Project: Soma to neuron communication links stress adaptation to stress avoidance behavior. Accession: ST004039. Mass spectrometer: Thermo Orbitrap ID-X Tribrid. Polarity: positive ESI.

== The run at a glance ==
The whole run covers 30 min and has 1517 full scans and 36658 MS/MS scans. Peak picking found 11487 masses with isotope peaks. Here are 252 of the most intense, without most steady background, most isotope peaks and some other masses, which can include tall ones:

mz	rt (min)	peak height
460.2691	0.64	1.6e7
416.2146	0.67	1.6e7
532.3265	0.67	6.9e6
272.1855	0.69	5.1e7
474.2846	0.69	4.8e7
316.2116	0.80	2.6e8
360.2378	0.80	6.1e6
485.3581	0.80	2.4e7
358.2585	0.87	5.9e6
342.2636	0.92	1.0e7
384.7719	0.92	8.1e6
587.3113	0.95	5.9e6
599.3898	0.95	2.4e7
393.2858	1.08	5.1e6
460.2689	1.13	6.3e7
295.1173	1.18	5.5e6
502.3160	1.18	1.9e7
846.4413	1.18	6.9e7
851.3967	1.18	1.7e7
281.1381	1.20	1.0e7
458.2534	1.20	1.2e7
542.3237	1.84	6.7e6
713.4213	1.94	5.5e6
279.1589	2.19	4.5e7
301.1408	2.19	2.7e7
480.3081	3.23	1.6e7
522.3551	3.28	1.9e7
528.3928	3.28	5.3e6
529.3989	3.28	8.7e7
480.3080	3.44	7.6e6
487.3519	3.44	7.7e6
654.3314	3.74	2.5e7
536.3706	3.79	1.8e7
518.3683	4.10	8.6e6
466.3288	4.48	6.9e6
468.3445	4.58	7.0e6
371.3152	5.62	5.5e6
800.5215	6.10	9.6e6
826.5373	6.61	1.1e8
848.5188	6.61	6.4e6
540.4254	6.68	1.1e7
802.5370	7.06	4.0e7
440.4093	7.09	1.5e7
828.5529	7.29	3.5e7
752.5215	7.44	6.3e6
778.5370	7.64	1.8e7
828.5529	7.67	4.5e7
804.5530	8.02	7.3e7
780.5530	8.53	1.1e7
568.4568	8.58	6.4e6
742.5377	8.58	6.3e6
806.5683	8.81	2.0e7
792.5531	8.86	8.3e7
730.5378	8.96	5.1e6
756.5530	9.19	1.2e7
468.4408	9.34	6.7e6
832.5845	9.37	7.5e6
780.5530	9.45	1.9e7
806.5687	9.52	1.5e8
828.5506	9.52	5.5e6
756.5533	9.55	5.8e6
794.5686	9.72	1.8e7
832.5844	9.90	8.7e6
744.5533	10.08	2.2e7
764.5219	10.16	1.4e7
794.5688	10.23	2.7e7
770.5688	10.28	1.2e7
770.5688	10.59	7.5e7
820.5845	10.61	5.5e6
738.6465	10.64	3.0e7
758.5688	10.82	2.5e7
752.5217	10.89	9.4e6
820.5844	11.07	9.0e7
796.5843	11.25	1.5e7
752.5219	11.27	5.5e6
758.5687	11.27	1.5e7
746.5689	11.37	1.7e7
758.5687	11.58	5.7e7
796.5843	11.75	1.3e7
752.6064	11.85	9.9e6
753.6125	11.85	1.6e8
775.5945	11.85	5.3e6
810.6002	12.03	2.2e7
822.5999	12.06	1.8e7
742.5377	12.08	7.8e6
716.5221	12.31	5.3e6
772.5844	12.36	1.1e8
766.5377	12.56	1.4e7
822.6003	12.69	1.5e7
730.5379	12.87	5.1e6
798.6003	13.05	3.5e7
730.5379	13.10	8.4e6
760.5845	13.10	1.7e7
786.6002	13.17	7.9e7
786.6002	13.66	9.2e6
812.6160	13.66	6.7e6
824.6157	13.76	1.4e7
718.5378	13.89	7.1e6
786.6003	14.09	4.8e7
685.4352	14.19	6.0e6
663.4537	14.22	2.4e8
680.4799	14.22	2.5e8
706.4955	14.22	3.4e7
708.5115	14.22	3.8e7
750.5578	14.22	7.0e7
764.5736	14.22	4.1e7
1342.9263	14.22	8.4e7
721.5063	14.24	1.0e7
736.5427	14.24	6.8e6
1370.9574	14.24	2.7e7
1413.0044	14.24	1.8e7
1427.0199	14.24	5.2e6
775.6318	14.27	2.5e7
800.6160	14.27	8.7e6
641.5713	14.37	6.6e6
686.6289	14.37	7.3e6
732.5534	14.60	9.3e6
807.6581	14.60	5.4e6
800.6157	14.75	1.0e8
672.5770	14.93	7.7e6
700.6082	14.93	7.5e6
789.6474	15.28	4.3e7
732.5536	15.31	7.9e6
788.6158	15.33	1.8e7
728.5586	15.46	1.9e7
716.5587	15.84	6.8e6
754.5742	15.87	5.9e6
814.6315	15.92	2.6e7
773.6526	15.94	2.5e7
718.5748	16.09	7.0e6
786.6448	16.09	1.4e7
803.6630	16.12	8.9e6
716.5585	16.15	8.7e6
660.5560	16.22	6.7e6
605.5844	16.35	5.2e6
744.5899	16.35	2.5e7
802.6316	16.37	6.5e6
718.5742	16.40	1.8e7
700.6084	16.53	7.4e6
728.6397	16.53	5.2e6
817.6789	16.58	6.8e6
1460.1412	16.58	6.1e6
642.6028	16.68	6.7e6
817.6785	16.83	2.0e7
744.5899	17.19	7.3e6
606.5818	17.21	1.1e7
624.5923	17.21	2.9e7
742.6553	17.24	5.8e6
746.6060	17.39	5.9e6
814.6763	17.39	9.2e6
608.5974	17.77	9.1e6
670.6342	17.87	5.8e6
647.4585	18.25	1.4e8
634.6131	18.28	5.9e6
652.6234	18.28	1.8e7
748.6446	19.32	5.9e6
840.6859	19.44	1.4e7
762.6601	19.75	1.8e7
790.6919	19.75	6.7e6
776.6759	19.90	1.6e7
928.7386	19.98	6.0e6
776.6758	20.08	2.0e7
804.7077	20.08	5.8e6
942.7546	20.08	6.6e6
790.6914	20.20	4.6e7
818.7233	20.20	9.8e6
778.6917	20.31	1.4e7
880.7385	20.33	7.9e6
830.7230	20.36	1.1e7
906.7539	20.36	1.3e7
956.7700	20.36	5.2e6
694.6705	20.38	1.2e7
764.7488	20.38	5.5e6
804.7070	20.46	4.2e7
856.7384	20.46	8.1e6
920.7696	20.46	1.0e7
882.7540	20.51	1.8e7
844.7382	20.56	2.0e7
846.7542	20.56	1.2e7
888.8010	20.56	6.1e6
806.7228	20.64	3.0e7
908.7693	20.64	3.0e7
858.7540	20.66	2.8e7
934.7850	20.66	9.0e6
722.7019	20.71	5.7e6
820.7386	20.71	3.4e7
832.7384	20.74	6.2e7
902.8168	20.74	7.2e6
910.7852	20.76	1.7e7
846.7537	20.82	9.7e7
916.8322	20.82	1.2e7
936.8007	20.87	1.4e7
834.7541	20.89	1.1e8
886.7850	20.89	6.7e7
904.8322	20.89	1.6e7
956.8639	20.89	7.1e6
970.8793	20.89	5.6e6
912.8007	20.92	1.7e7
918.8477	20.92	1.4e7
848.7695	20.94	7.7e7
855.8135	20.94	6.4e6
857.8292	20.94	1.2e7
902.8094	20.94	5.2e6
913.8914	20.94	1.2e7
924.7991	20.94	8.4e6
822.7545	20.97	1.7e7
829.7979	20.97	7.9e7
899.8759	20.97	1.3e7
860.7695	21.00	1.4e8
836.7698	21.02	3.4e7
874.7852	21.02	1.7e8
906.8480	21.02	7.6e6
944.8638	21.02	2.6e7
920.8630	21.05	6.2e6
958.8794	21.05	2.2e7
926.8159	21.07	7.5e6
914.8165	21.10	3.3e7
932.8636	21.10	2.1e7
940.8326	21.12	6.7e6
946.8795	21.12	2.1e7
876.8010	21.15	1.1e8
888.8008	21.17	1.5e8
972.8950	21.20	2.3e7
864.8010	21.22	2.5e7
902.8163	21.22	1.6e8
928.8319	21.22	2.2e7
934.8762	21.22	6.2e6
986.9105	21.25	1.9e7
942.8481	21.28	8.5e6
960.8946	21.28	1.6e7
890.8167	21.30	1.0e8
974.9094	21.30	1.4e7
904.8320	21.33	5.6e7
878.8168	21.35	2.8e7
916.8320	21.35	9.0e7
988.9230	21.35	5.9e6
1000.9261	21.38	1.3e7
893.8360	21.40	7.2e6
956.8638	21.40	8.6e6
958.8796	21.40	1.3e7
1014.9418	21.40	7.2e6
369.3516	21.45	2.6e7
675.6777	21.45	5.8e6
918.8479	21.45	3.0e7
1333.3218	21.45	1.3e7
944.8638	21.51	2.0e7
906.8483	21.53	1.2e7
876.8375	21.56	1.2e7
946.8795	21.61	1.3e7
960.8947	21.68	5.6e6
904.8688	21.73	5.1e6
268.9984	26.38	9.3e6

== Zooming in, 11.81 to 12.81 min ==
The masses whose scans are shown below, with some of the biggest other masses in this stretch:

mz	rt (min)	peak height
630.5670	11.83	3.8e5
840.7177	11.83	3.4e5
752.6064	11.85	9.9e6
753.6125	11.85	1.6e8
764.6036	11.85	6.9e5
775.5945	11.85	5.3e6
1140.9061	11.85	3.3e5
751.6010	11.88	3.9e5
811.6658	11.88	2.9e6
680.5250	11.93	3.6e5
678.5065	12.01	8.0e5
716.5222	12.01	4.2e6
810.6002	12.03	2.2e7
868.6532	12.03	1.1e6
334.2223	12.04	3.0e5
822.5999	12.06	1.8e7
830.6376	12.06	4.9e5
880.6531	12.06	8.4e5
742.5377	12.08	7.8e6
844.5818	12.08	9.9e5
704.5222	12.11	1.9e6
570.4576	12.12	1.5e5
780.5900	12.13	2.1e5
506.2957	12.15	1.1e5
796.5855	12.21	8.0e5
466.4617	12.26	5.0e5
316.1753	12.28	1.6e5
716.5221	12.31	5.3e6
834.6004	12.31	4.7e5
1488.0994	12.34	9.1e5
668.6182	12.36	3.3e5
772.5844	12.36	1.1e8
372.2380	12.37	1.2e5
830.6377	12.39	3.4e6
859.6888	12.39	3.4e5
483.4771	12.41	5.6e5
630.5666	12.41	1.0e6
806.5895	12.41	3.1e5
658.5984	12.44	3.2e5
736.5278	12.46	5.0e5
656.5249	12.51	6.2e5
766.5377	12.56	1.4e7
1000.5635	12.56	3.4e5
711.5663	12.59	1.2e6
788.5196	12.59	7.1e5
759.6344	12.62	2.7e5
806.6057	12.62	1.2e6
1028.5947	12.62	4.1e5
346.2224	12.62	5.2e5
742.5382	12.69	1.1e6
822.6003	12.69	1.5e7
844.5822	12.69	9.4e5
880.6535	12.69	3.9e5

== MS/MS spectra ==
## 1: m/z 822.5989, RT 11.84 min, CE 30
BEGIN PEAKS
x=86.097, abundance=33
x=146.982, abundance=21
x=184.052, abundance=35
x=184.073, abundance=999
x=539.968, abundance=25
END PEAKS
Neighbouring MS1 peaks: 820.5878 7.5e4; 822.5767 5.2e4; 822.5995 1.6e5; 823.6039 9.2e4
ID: Ion formula probably C47H85NO8P+.
Assigned peaks:
  184.073 = C5H15NO4P+

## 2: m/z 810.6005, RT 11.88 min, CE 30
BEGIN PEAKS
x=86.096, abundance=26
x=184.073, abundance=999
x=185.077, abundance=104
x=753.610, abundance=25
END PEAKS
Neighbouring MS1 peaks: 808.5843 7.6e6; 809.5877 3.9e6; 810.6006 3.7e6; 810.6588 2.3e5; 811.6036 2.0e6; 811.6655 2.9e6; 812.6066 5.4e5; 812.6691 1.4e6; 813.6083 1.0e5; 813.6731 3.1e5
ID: phosphatidylcholine; PC 38:4; C46H84NO8P; [M+H]+. Only the total of carbons and double bonds is known.
Assigned peaks:
  184.073 = C5H15NO4P+

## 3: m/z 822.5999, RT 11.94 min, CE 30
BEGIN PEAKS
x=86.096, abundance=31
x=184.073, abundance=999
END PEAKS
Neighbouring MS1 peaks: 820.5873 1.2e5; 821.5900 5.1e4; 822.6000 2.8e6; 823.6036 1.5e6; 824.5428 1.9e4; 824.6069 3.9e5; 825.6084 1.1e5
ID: Ion formula probably C47H85NO8P+.
Assigned peaks:
  184.073 = C5H15NO4P+

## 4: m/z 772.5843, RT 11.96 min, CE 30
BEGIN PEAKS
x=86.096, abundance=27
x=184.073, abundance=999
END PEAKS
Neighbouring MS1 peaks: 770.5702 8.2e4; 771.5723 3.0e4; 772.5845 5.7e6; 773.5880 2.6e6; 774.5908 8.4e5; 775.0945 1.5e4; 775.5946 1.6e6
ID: Likely formula C43H82NO8P ([M+H]+, ion C43H83NO8P+). Class: Glycerophospholipids.
Assigned peaks:
  184.073 = C5H15NO4P+

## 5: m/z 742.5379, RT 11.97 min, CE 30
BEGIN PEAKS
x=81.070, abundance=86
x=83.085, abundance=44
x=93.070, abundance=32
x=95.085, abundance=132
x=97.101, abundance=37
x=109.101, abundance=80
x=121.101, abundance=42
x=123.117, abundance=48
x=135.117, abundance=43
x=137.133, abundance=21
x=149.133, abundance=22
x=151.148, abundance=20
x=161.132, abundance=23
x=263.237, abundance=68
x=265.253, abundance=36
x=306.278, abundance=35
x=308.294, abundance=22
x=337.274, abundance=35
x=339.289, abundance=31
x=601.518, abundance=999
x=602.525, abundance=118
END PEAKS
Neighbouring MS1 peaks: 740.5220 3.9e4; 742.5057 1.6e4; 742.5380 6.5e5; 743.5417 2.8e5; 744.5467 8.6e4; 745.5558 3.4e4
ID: phosphatidylethanolamine; PE 36:3; C41H76NO8P; [M+H]+.
Assigned peaks:
  81.070 = C6H9+
  83.085 = C6H11+
  95.085 = C7H11+
  109.101 = C8H13+
  121.101 = C9H13+
  123.117 = C9H15+
  135.117 = C10H15+
  263.237 = C18H31O+
  601.518 = C39H69O4+
  602.525 = C35H73NO4P+

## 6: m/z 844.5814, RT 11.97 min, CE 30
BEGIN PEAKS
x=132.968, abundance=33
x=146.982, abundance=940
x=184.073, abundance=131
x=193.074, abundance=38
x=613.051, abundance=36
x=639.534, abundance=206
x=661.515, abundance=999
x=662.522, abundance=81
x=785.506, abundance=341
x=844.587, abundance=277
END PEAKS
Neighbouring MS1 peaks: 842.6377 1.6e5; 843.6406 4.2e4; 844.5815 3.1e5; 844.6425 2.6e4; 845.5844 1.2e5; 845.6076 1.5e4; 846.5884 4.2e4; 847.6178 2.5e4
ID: Likely formula C47H84NO8P ([M+Na]+, ion C47H84NNaO8P+). Class: Glycerophospholipids.
Assigned peaks:
  146.982 = C2H5NaO4P+
  639.534 = C42H71O4+
  662.522 = C38H74NNaO4P+
  785.506 = C44H75NaO8P+ loss of C3H9N
  844.587 = precursor

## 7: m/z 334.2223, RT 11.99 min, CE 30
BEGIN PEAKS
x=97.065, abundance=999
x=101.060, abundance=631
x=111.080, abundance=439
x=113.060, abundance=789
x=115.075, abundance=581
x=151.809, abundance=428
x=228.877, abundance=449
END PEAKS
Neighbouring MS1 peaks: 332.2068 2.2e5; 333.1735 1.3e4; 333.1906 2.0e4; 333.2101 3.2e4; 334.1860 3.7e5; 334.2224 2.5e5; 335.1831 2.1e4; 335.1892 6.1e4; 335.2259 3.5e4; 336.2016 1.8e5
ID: Composition C16H32NO6+; not identified further.
Assigned peaks:
  97.065 = C6H9O+
  101.060 = C5H9O2+
  111.080 = C7H11O+
  113.060 = C6H9O2+
  115.075 = C6H11O2+

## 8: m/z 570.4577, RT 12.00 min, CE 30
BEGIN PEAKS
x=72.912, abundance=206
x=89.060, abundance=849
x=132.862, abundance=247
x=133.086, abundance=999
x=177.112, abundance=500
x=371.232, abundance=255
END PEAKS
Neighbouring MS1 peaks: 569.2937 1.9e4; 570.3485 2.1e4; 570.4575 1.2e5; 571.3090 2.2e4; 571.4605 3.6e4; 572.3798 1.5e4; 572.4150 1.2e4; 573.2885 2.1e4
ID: Likely formula C29H60O9 ([M+NH4]+, ion C29H64NO9+). Class: Organooxygen compounds.
Assigned peaks:
  89.060 = C4H9O2+
  133.086 = C6H13O3+
  177.112 = C8H17O4+
Ranked candidates for C29H60O9 [M+NH4]+:
  CCCCCCCCCCCC(C)OCCOCCOCCOCCOCCOCCOCCOCCO: 26%
  CCCCCCCCCCCCCOCCOCCOCCOCCOCCOCCOCCOCCO: 14%
  CCCCCCCCCCC(CC)OCCOCCOCCOCCOCCOCCOCCOCCO (in silico): 4%
  CCCCCCC(CCCCCC)OCCOCCOCCOCCOCCOCCOCCOCCO (in silico): 3%
  something else: 53%

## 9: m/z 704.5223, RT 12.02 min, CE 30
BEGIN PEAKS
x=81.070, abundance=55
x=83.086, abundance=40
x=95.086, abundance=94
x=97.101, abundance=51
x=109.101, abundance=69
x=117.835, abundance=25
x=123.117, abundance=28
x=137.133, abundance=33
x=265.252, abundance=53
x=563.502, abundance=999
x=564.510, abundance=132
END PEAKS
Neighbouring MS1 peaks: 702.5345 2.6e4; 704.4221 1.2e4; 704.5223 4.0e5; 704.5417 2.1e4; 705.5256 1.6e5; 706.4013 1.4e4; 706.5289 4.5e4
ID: Lipid: PE 33:1 (C38H74NO8P, [M+H]+).
Assigned peaks:
  81.070 = C6H9+
  83.086 = C6H11+
  95.086 = C7H11+
  97.101 = C7H13+
  109.101 = C8H13+
  265.252 = C18H33O+
  563.502 = C36H67O4+
  564.510 = C32H71NO4P+

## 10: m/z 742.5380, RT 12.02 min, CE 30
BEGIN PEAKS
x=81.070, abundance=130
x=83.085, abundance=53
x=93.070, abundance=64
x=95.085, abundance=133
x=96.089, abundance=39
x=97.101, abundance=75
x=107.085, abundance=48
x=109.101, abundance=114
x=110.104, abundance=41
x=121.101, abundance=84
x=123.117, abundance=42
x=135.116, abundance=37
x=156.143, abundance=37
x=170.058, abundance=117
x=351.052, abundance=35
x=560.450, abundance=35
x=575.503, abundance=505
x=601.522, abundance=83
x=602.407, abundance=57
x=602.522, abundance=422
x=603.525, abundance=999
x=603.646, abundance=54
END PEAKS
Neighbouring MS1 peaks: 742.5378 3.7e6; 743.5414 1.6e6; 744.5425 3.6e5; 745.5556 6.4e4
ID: Likely formula C41H76NO8P ([M+H]+, ion C41H77NO8P+). Class: Glycerophospholipids.
Assigned peaks:
  81.070 = C6H9+
  83.085 = C6H11+
  93.070 = C7H9+
  95.085 = C7H11+
  97.101 = C7H13+
  107.085 = C8H11+
  109.101 = C8H13+
  121.101 = C9H13+
  123.117 = C9H15+
  170.058 = C4H13NO4P+
  575.503 = C37H67O4+

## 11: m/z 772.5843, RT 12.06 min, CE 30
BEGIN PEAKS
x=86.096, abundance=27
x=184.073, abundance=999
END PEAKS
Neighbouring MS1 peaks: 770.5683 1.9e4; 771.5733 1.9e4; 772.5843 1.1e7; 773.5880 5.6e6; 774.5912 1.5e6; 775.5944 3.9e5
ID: Likely formula C43H82NO8P ([M+H]+, ion C43H83NO8P+). Class: Glycerophospholipids.
Assigned peaks:
  184.073 = C5H15NO4P+

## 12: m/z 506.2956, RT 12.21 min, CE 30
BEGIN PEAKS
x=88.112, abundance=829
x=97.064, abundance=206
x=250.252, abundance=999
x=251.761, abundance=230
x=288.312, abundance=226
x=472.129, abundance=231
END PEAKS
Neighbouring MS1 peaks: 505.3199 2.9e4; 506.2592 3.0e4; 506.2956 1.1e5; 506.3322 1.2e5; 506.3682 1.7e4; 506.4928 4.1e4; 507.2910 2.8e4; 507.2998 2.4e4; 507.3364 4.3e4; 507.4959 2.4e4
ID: By mass alone: 97.064 C6H9O+, 88.112 C5H14N+. No confident formula. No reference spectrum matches. The spectrum may be mixed.

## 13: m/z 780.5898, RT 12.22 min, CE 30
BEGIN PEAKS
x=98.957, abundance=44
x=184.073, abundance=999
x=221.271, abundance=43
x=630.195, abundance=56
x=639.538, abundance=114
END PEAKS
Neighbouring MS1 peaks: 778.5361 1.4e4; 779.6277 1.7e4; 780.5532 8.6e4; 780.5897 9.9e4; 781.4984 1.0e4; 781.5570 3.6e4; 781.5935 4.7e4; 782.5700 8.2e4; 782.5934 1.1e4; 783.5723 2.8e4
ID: Composition C45H83NO7P+; not identified further. Class: Glycerophospholipids.
Assigned peaks:
  184.073 = C5H15NO4P+

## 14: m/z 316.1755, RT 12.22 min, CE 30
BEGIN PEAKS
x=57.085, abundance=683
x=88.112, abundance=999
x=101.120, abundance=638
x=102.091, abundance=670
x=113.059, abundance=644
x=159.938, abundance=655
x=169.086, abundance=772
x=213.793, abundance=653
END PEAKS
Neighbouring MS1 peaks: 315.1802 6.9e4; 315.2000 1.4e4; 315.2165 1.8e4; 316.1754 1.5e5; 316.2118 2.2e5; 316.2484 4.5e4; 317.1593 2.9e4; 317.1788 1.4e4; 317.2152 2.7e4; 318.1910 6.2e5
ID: Composition C15H26NO6+; not identified further. This ion alone may not settle the call.
Assigned peaks:
  88.112 = C5H14N+
  102.091 = C5H12NO+
  113.059 = C6H9O2+
  169.086 = C9H13O3+

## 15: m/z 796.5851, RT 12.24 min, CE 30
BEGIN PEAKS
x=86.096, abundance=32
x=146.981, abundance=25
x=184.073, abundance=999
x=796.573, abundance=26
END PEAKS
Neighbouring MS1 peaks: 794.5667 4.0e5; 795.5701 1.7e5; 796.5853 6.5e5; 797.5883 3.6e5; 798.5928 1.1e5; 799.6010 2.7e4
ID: Likely formula C45H82NO8P ([M+H]+, ion C45H83NO8P+). Class: Glycerophospholipids.
Assigned peaks:
  184.073 = C5H15NO4P+

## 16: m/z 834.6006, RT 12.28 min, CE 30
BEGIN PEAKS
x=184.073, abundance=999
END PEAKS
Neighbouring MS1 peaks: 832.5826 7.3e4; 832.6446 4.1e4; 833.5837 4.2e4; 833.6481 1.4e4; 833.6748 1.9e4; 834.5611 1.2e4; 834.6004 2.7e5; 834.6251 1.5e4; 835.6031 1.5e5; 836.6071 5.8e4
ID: Level 3: PC 40:6 | C48H84NO8P | [M+H]+.
Assigned peaks:
  184.073 = C5H15NO4P+

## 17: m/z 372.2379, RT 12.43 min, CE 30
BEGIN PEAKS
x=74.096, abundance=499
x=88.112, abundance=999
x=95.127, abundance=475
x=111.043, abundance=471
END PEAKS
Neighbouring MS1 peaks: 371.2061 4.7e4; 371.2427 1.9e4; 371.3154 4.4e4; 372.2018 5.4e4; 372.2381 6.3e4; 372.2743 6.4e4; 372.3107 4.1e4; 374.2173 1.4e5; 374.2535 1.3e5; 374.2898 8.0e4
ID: Composition C19H34NO6+; not identified further.
Assigned peaks:
  74.096 = C4H12N+
  88.112 = C5H14N+
  111.043 = C6H7O2+

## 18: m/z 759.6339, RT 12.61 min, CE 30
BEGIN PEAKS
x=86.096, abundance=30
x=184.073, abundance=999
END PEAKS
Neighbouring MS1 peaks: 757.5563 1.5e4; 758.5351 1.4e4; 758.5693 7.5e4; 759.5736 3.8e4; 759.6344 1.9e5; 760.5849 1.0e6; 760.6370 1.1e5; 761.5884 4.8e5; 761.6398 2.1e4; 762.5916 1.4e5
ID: Lipid SM 38:1;O2 (C43H87N2O6P, [M+H]+); chains and positions are not fixed.
Assigned peaks:
  184.073 = C5H15NO4P+

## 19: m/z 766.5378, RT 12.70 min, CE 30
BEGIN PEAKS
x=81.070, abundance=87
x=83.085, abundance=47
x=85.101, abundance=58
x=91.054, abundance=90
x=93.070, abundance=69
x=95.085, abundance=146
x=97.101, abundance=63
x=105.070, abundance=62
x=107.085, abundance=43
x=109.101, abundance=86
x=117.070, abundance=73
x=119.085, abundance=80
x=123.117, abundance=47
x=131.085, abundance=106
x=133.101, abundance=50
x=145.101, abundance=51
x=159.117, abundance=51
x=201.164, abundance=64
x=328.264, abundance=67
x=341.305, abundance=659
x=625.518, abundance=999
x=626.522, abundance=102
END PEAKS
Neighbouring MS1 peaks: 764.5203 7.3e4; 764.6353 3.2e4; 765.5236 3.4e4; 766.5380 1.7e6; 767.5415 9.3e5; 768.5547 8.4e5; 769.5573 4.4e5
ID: Lipid: PE 38:5 (C43H76NO8P, [M+H]+).
Assigned peaks:
  81.070 = C6H9+
  83.085 = C6H11+
  85.101 = C6H13+
  91.054 = C7H7+
  93.070 = C7H9+
  95.085 = C7H11+
  97.101 = C7H13+
  105.070 = C8H9+
  107.085 = C8H11+
  109.101 = C8H13+
  117.070 = C9H9+
  119.085 = C9H11+
  123.117 = C9H15+
  131.085 = C10H11+
  133.101 = C10H13+
  145.101 = C11H13+
  159.117 = C12H15+
  201.164 = C15H21+
  328.264 = C22H34NO+
  341.305 = C21H41O3+
  625.518 = C41H69O4+

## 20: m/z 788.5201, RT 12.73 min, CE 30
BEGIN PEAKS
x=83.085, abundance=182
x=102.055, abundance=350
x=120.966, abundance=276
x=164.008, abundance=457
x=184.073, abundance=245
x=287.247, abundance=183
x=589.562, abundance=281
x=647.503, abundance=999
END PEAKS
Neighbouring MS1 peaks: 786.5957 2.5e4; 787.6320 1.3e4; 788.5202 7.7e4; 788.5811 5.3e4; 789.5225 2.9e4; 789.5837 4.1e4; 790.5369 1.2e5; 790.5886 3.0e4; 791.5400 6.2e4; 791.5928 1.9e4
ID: Elutes with scan 19, and the two masses fit one molecule, C43H76NO8P, as [M+H]+ there and [M+Na]+ here. That would make the ion C43H76NNaO8P+.
Assigned peaks:
  83.085 = C6H11+
  102.055 = C4H8NO2+
  164.008 = C2H8NNaO4P+
  647.503 = C39H70NO4P+•

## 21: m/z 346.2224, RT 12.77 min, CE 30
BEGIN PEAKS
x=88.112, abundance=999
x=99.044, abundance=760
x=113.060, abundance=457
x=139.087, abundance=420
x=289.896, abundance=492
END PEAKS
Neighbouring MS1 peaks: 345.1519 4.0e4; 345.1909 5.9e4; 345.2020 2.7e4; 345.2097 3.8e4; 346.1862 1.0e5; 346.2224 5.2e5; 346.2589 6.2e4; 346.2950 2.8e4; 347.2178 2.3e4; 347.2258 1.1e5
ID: Ion formula probably C17H32NO6+. This scan alone may not settle the call.
Assigned peaks:
  88.112 = C5H14N+
  99.044 = C5H7O2+
  113.060 = C6H9O2+

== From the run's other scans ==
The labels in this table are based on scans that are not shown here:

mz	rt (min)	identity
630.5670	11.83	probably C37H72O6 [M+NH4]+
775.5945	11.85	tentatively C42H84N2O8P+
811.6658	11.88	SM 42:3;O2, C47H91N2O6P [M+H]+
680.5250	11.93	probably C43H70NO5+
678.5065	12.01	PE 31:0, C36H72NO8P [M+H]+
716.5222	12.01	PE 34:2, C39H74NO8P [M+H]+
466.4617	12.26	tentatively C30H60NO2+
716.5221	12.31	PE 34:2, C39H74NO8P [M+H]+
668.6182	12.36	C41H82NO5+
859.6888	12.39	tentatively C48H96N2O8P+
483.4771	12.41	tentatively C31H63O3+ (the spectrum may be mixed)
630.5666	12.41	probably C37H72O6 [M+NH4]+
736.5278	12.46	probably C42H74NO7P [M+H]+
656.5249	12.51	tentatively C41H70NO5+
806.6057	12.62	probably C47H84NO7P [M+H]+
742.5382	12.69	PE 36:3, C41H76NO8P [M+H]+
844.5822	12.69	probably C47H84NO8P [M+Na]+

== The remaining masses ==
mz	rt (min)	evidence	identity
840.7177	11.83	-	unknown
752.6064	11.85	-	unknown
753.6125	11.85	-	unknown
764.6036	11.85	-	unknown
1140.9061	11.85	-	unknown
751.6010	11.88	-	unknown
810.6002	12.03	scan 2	PC 38:4, C46H84NO8P [M+H]+
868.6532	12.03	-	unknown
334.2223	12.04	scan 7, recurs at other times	C16H32NO6+ (perhaps background, or a peak's tail)
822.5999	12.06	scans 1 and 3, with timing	probably [M+H]+ of the molecule that gives 844.5818 (C47H84NO8P)
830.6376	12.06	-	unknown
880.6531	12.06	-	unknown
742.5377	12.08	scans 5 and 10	PE 36:3, C41H76NO8P [M+H]+
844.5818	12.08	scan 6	probably C47H84NO8P [M+Na]+
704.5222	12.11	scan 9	PE 33:1, C38H74NO8P [M+H]+
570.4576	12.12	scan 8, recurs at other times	probably C29H60O9 [M+NH4]+ (perhaps background, or a peak's tail)
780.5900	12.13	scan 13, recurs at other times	C45H83NO7P+ (perhaps background, or a peak's tail)
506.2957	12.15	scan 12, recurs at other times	unknown (perhaps background, or a peak's tail)
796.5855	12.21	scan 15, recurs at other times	probably C45H82NO8P [M+H]+ (perhaps background, or a peak's tail)
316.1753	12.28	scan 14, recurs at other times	probably C15H26NO6+ (perhaps background, or a peak's tail)
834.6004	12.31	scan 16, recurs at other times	PC 40:6, C48H84NO8P [M+H]+ (perhaps background, or a peak's tail)
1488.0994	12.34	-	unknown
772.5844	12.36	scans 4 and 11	probably C43H82NO8P [M+H]+
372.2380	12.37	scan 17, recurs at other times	C19H34NO6+ (perhaps background, or a peak's tail)
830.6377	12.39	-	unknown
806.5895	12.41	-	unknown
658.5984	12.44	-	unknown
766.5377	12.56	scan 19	PE 38:5, C43H76NO8P [M+H]+
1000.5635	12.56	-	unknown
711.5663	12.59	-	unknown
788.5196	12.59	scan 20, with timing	probably [M+Na]+ of the molecule that gives 766.5377 (PE 38:5)
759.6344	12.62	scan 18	SM 38:1;O2, C43H87N2O6P [M+H]+
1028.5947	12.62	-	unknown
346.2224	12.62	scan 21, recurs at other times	tentatively C17H32NO6+ (perhaps background, or a peak's tail)
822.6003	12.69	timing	probably [M+H]+ of the molecule that gives 844.5822 (C47H84NO8P)
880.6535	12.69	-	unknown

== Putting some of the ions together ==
- At 12.08 min, 2 masses probably come from one molecule, C47H84NO8P: 844.5818 [M+Na]+ and 822.5999 [M+H]+.
- At 12.56 min, 2 masses probably come from one molecule, PE 38:5 (C43H76NO8P): 766.5377 [M+H]+ and 788.5196 [M+Na]+.
- At 12.69 min, 2 masses probably come from one molecule, C47H84NO8P: 844.5822 [M+Na]+ and 822.6003 [M+H]+.